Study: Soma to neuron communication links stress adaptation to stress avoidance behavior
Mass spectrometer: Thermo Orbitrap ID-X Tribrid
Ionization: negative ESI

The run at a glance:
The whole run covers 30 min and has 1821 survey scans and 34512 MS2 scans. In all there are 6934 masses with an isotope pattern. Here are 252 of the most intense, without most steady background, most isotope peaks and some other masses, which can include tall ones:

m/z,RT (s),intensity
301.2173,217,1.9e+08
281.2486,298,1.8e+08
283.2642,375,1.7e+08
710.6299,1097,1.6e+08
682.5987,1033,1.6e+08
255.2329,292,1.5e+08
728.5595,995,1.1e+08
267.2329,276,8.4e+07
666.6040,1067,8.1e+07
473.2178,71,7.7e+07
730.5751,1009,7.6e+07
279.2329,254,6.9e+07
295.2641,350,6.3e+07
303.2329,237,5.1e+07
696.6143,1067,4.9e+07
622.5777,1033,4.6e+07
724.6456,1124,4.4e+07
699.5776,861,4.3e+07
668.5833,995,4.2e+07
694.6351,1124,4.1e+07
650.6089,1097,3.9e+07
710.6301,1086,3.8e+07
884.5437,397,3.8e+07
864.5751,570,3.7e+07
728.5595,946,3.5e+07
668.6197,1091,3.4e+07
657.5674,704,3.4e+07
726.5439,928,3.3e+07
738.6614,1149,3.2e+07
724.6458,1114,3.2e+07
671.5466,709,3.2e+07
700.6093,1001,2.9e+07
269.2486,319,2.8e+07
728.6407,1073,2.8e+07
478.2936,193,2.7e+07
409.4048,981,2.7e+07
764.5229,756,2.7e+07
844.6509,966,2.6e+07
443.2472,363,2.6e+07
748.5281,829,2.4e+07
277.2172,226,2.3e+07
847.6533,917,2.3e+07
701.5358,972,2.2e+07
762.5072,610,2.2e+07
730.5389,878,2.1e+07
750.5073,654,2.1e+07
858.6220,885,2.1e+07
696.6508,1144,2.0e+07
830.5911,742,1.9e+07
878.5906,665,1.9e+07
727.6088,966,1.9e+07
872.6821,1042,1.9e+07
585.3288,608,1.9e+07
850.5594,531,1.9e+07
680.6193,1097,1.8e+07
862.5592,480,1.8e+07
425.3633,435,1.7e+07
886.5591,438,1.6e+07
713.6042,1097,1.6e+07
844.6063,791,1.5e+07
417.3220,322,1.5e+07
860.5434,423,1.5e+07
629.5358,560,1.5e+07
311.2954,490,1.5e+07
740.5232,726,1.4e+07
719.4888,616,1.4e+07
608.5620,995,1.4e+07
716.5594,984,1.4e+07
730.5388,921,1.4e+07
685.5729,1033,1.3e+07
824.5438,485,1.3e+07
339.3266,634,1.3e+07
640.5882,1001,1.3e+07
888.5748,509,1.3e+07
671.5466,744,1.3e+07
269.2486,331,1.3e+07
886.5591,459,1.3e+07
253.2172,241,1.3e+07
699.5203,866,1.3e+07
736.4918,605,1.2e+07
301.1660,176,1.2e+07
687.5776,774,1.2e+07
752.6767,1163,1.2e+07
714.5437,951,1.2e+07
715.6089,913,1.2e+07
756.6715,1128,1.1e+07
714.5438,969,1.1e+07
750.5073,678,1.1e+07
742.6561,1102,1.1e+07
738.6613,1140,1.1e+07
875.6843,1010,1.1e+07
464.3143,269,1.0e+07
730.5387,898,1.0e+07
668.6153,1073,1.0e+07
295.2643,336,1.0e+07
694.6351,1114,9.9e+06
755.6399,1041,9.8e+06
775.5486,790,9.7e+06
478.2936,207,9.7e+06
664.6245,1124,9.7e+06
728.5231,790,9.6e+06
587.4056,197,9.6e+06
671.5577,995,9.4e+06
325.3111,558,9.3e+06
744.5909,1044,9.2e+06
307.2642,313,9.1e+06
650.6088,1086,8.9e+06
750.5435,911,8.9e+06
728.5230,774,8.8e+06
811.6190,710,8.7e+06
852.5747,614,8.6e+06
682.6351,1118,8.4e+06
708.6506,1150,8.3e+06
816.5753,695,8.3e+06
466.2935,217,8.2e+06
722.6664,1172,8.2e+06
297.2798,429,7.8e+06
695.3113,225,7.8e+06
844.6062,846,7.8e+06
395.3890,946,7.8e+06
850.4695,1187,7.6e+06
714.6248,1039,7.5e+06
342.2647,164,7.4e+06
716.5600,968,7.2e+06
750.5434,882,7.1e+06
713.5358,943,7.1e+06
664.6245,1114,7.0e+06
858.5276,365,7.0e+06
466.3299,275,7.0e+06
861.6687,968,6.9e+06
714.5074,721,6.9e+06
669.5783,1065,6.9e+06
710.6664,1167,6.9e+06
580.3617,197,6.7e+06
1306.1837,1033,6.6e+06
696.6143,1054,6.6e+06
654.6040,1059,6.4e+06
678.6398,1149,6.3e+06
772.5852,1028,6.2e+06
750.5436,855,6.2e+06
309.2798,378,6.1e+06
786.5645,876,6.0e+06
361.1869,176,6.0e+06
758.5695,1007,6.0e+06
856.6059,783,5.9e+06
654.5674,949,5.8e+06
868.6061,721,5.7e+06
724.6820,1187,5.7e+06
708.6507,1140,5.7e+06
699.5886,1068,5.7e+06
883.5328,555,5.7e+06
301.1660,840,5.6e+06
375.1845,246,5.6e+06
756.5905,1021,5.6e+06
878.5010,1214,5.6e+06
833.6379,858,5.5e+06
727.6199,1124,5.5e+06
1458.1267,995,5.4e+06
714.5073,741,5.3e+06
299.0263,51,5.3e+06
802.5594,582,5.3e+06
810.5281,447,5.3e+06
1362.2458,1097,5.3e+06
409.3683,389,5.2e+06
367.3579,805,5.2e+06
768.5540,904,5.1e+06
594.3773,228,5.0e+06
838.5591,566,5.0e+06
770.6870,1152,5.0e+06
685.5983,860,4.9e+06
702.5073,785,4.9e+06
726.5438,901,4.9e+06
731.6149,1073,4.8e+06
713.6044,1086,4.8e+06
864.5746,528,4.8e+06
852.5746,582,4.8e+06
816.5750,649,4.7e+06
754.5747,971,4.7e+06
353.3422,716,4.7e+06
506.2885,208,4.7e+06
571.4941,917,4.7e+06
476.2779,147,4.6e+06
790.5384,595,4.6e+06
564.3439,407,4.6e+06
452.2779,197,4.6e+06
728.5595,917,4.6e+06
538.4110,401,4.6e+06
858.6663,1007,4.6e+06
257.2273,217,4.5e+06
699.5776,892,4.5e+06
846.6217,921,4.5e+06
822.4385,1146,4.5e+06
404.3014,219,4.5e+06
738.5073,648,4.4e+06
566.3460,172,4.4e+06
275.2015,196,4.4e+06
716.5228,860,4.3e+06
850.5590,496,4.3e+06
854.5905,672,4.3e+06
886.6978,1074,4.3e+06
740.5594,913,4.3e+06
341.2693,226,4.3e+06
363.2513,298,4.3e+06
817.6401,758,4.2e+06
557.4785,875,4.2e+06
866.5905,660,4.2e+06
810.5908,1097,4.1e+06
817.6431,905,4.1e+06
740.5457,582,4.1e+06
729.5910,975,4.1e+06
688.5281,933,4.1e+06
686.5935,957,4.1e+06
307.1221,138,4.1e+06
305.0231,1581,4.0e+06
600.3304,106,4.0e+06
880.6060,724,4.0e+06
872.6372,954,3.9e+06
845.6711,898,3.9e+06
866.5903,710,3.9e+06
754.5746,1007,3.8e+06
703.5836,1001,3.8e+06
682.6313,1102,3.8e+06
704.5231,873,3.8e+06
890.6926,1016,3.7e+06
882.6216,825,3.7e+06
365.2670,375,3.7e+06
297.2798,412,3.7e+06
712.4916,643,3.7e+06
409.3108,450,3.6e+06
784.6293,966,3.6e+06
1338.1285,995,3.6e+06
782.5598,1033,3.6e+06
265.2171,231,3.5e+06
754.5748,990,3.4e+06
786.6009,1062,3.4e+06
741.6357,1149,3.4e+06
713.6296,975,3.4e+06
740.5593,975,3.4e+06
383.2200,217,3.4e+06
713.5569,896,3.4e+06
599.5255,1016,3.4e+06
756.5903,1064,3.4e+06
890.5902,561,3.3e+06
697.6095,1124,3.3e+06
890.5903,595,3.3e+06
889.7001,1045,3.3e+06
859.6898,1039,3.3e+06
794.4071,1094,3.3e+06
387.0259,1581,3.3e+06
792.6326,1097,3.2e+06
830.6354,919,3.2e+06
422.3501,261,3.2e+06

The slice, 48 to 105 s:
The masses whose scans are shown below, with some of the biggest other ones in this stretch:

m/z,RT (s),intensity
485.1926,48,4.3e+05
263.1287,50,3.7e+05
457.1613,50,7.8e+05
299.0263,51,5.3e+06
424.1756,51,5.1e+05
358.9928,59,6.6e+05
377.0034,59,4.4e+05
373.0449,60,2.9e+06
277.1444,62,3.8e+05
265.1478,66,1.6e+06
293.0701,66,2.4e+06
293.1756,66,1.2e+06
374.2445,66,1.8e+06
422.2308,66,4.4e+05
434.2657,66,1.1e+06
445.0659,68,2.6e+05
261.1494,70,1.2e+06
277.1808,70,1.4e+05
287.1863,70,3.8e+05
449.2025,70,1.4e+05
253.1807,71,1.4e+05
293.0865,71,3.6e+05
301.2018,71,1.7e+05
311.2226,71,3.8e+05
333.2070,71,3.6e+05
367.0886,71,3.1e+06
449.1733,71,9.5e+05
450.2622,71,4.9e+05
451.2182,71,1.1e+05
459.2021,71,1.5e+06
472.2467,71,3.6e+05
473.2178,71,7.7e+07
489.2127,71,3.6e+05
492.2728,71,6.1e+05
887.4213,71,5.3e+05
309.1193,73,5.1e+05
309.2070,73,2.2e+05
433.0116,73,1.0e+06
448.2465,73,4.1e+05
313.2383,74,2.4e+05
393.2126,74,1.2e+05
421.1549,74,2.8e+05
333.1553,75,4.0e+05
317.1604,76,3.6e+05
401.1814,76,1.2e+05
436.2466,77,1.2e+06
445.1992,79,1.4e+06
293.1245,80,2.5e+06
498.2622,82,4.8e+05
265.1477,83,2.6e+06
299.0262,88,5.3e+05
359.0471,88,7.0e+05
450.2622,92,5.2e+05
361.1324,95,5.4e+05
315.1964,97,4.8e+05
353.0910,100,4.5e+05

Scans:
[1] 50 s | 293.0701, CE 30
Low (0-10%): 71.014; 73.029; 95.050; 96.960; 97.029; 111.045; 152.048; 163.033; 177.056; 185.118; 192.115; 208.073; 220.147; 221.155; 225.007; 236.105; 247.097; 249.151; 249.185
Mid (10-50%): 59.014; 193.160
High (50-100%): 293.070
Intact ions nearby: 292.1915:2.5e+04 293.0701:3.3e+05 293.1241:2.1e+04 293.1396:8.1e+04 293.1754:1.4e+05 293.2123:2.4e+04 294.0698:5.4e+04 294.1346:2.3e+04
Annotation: Unassigned.

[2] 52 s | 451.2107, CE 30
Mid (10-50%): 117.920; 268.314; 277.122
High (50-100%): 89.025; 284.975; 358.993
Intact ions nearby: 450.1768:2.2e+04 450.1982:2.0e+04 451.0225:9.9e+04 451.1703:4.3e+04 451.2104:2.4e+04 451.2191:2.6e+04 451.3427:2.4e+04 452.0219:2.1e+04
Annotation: Tentative composition C21H36ClO8-. Another ion of the same compound would help confirm this. Much of the strong signal is not assigned to this ion. The spectrum may be mixed.

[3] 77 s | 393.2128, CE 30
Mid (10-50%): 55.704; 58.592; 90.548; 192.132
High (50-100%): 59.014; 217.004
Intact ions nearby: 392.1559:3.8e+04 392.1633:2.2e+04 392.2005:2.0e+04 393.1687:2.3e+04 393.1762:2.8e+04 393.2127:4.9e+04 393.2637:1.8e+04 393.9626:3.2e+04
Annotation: Ion formula C18H33O9-; adduct and structure open. Another ion of the same compound would help confirm this. Much of the strong signal is not assigned to this ion. The spectrum may be mixed.

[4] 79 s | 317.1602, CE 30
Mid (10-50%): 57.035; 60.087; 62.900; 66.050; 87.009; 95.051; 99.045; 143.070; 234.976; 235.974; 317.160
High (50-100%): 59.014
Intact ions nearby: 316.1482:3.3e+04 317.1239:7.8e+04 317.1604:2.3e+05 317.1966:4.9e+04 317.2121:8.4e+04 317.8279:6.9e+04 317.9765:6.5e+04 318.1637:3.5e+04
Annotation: Ion formula C15H25O7-; adduct and structure open.
Assigned peaks:
- 317.160 precursor
- 143.070 C7H11O3- (C8H14O4 lost)
- 99.045 C5H7O2-
- 95.051 C6H7O-
- 87.009 C3H3O3-
- 59.014 C2H3O2-
- 57.035 C3H5O-

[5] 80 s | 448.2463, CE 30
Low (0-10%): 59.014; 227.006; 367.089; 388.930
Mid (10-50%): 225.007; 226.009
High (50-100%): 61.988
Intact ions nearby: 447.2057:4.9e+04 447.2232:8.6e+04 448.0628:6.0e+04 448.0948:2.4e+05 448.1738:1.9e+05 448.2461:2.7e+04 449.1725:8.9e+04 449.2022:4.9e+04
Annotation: Formula candidates: C21H39NO7P- 0.54. The spectrum may be mixed.

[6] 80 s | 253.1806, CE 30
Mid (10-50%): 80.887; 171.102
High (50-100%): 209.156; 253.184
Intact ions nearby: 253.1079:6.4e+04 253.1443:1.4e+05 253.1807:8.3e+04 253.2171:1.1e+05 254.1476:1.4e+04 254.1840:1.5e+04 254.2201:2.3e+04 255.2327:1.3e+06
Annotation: Ion C15H25O3-, likely [M-H]- of C15H26O3; structure open. The spectrum may be mixed.
Assigned peaks:
- 253.184 precursor
- 209.156 C13H21O2- (C2H4O lost)
- 171.102 C9H15O3- (C6H10 lost)

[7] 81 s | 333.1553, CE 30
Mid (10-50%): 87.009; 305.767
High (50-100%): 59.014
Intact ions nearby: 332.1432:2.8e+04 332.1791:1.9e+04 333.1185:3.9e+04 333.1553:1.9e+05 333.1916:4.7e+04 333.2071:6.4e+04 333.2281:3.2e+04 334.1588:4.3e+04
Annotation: Tentative composition C15H25O8-.
Assigned peaks:
- 87.009 C3H3O3-
- 59.014 C2H3O2-

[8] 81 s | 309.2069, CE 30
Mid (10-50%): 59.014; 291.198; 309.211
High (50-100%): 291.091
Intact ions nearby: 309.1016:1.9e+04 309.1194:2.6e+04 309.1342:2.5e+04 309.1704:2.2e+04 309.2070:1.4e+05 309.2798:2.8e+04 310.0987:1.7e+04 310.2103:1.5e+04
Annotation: Tentative composition C18H29O4-. This scan alone may not settle the call.

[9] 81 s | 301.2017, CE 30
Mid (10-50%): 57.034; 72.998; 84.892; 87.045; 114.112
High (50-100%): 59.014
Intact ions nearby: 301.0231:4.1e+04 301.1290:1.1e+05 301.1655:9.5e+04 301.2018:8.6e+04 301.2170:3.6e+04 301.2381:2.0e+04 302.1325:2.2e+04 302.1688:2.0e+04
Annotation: Ion formula C16H29O5-; adduct and structure open.
Assigned peaks:
- 87.045 C4H7O2-
- 59.014 C2H3O2-
- 57.034 C3H5O-

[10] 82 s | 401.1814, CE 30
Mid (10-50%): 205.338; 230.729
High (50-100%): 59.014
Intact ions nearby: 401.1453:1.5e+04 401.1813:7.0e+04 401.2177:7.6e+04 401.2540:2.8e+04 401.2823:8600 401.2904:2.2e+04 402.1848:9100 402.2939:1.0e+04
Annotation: Ion formula C19H29O9-; adduct and structure open. This scan alone may not settle the call. The spectrum may be mixed.
Assigned peaks:
- 59.014 C2H3O2-

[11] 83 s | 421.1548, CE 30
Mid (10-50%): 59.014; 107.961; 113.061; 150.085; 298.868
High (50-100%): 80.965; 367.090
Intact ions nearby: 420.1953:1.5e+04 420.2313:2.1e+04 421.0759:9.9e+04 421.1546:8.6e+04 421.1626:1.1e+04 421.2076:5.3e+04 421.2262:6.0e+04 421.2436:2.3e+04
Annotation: No annotation. The spectrum may be mixed.

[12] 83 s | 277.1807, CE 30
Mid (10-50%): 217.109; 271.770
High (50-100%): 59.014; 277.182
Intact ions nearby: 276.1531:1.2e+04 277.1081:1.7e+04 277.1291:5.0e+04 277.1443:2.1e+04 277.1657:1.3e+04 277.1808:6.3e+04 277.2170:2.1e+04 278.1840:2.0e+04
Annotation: Ion formula C17H25O3-; adduct and structure open.
Assigned peaks:
- 277.182 precursor
- 59.014 C2H3O2-

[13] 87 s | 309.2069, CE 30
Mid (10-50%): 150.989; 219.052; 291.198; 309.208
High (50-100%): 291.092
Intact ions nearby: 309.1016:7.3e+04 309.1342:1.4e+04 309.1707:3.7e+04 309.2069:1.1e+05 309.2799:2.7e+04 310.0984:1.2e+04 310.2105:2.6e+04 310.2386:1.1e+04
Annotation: Tentative composition C18H29O4-. This scan alone may not settle the call. Much of the strong signal is not assigned to this ion. The spectrum may be mixed.

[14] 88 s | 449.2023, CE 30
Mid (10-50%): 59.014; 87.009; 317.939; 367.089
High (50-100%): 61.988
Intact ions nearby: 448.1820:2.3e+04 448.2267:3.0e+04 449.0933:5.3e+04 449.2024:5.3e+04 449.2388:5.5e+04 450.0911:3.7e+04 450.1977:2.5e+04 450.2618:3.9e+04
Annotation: Ion formula C20H33O11-; adduct and structure open. Another ion of the same compound would help confirm this. Much of the strong signal is not assigned to this ion. The spectrum may be mixed.

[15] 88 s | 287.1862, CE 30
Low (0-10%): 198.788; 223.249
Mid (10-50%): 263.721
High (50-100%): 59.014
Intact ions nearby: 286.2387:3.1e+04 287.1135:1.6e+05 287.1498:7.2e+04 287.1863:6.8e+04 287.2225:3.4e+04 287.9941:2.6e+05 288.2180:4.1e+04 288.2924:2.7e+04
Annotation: Ion C15H27O5-, likely [M-H]- of C15H28O5; structure open. The spectrum may be mixed.
Assigned peaks:
- 59.014 C2H3O2-

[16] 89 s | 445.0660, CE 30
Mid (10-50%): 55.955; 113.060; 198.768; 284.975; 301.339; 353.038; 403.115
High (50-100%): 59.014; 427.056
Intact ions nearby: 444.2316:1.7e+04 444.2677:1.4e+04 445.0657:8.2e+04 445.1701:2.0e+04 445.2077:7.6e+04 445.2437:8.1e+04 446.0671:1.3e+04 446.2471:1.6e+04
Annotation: Likely metal adduct ion. The spectrum may be mixed.

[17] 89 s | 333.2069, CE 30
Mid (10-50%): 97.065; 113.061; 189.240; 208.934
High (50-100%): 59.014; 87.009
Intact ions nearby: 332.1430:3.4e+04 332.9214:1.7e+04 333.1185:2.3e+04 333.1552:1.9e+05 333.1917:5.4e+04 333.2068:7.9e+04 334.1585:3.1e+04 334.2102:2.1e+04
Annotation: Ion formula C20H29O4-; adduct and structure open.
Assigned peaks:
- 113.061 C6H9O2-
- 97.065 C6H9O-
- 87.009 C3H3O3-
- 59.014 C2H3O2-
Ranked candidates for C20H30O4 [M-H]-:
- 11-epi-sinulariolide, C=C1C(=O)OC2(C)CCC1CC1OC1(C)CCC=C(C)CCC2O: 0.12
- C=CC1(C)CCC(C(C)=O)C(OC(=O)C=CC(C)(C)O)C1C(=C)C: 0.03
- none of these: 0.85

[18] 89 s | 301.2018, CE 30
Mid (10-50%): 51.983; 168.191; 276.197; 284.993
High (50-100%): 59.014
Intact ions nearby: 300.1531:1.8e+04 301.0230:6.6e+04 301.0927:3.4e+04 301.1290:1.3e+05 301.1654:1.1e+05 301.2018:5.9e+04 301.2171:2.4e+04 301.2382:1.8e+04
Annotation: Ion formula C16H29O5-; adduct and structure open.
Assigned peaks:
- 59.014 C2H3O2-

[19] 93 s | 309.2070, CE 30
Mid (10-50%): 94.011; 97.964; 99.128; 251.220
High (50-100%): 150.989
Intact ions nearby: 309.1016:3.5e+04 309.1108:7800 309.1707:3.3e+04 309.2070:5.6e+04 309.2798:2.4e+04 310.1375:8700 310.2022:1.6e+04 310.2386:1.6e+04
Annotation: Tentative composition C18H29O4-. This scan alone may not settle the call. Much of the strong signal is not assigned to this ion. The spectrum may be mixed.

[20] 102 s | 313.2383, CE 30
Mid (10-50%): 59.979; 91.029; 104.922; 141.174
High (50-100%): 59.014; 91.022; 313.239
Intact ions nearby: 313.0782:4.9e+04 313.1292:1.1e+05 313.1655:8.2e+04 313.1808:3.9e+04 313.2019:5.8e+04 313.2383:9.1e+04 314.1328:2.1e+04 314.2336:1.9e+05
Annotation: Tentative composition C18H33O4-. The spectrum may be mixed.

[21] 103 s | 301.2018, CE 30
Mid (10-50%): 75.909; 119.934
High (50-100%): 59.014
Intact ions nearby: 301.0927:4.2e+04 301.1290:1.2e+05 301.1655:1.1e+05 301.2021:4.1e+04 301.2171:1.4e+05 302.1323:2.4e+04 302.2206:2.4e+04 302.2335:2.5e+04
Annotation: Tentative composition C16H29O5-. The spectrum may be mixed.
Assigned peaks:
- 59.014 C2H3O2-

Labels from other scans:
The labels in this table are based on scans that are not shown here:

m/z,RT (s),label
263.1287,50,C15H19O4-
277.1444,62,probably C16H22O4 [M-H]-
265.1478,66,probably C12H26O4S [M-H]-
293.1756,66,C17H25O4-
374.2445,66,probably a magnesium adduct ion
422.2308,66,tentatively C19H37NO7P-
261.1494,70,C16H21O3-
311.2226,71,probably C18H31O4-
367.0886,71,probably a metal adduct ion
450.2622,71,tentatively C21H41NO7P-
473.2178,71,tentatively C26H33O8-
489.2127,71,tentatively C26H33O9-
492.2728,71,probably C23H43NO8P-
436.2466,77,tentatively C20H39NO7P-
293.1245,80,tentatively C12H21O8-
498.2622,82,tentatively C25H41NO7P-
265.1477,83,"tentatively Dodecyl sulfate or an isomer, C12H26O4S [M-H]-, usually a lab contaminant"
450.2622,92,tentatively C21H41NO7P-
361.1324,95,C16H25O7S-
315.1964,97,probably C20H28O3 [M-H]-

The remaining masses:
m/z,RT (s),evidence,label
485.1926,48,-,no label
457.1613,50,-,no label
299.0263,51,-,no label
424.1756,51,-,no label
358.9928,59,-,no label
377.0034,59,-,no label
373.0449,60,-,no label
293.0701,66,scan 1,no label
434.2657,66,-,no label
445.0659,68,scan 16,probably a metal adduct ion
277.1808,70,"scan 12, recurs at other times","C17H25O3- (perhaps background, or a peak's tail)"
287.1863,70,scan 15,probably C15H28O5 [M-H]- (the spectrum may be mixed)
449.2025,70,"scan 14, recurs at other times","probably C20H33O11- (the spectrum may be mixed) (perhaps background, or a peak's tail)"
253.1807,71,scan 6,probably C15H26O3 [M-H]- (the spectrum may be mixed)
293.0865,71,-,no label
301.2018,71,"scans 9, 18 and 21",C16H29O5-
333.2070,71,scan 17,C20H29O4-
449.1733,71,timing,probably [M+Cl]- of the molecule that gives 473.2178 (tentatively C24H30O6)
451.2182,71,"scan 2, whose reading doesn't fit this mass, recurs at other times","no label (perhaps background, or a peak's tail)"
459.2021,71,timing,probably [M+HCOO]- of the molecule that gives 473.2178 (tentatively C24H30O6)
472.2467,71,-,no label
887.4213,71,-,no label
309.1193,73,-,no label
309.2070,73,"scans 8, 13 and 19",tentatively C18H29O4-
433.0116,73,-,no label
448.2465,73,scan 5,no label
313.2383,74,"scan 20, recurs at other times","tentatively C18H33O4- (the spectrum may be mixed) (perhaps background, or a peak's tail)"
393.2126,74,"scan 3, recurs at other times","probably C18H33O9- (the spectrum may be mixed) (perhaps background, or a peak's tail)"
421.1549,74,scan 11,no label
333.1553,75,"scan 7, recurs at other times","tentatively C15H25O8- (perhaps background, or a peak's tail)"
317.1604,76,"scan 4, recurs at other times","C15H25O7- (perhaps background, or a peak's tail)"
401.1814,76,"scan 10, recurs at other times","probably C19H29O9- (the spectrum may be mixed) (perhaps background, or a peak's tail)"
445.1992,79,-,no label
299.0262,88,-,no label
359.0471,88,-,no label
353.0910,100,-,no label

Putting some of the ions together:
- At 71 s, 3 masses probably come from one molecule, C24H30O6: 473.2178 [M+CH3COO]-, 459.2021 [M+HCOO]- and 449.1733 [M+Cl]-.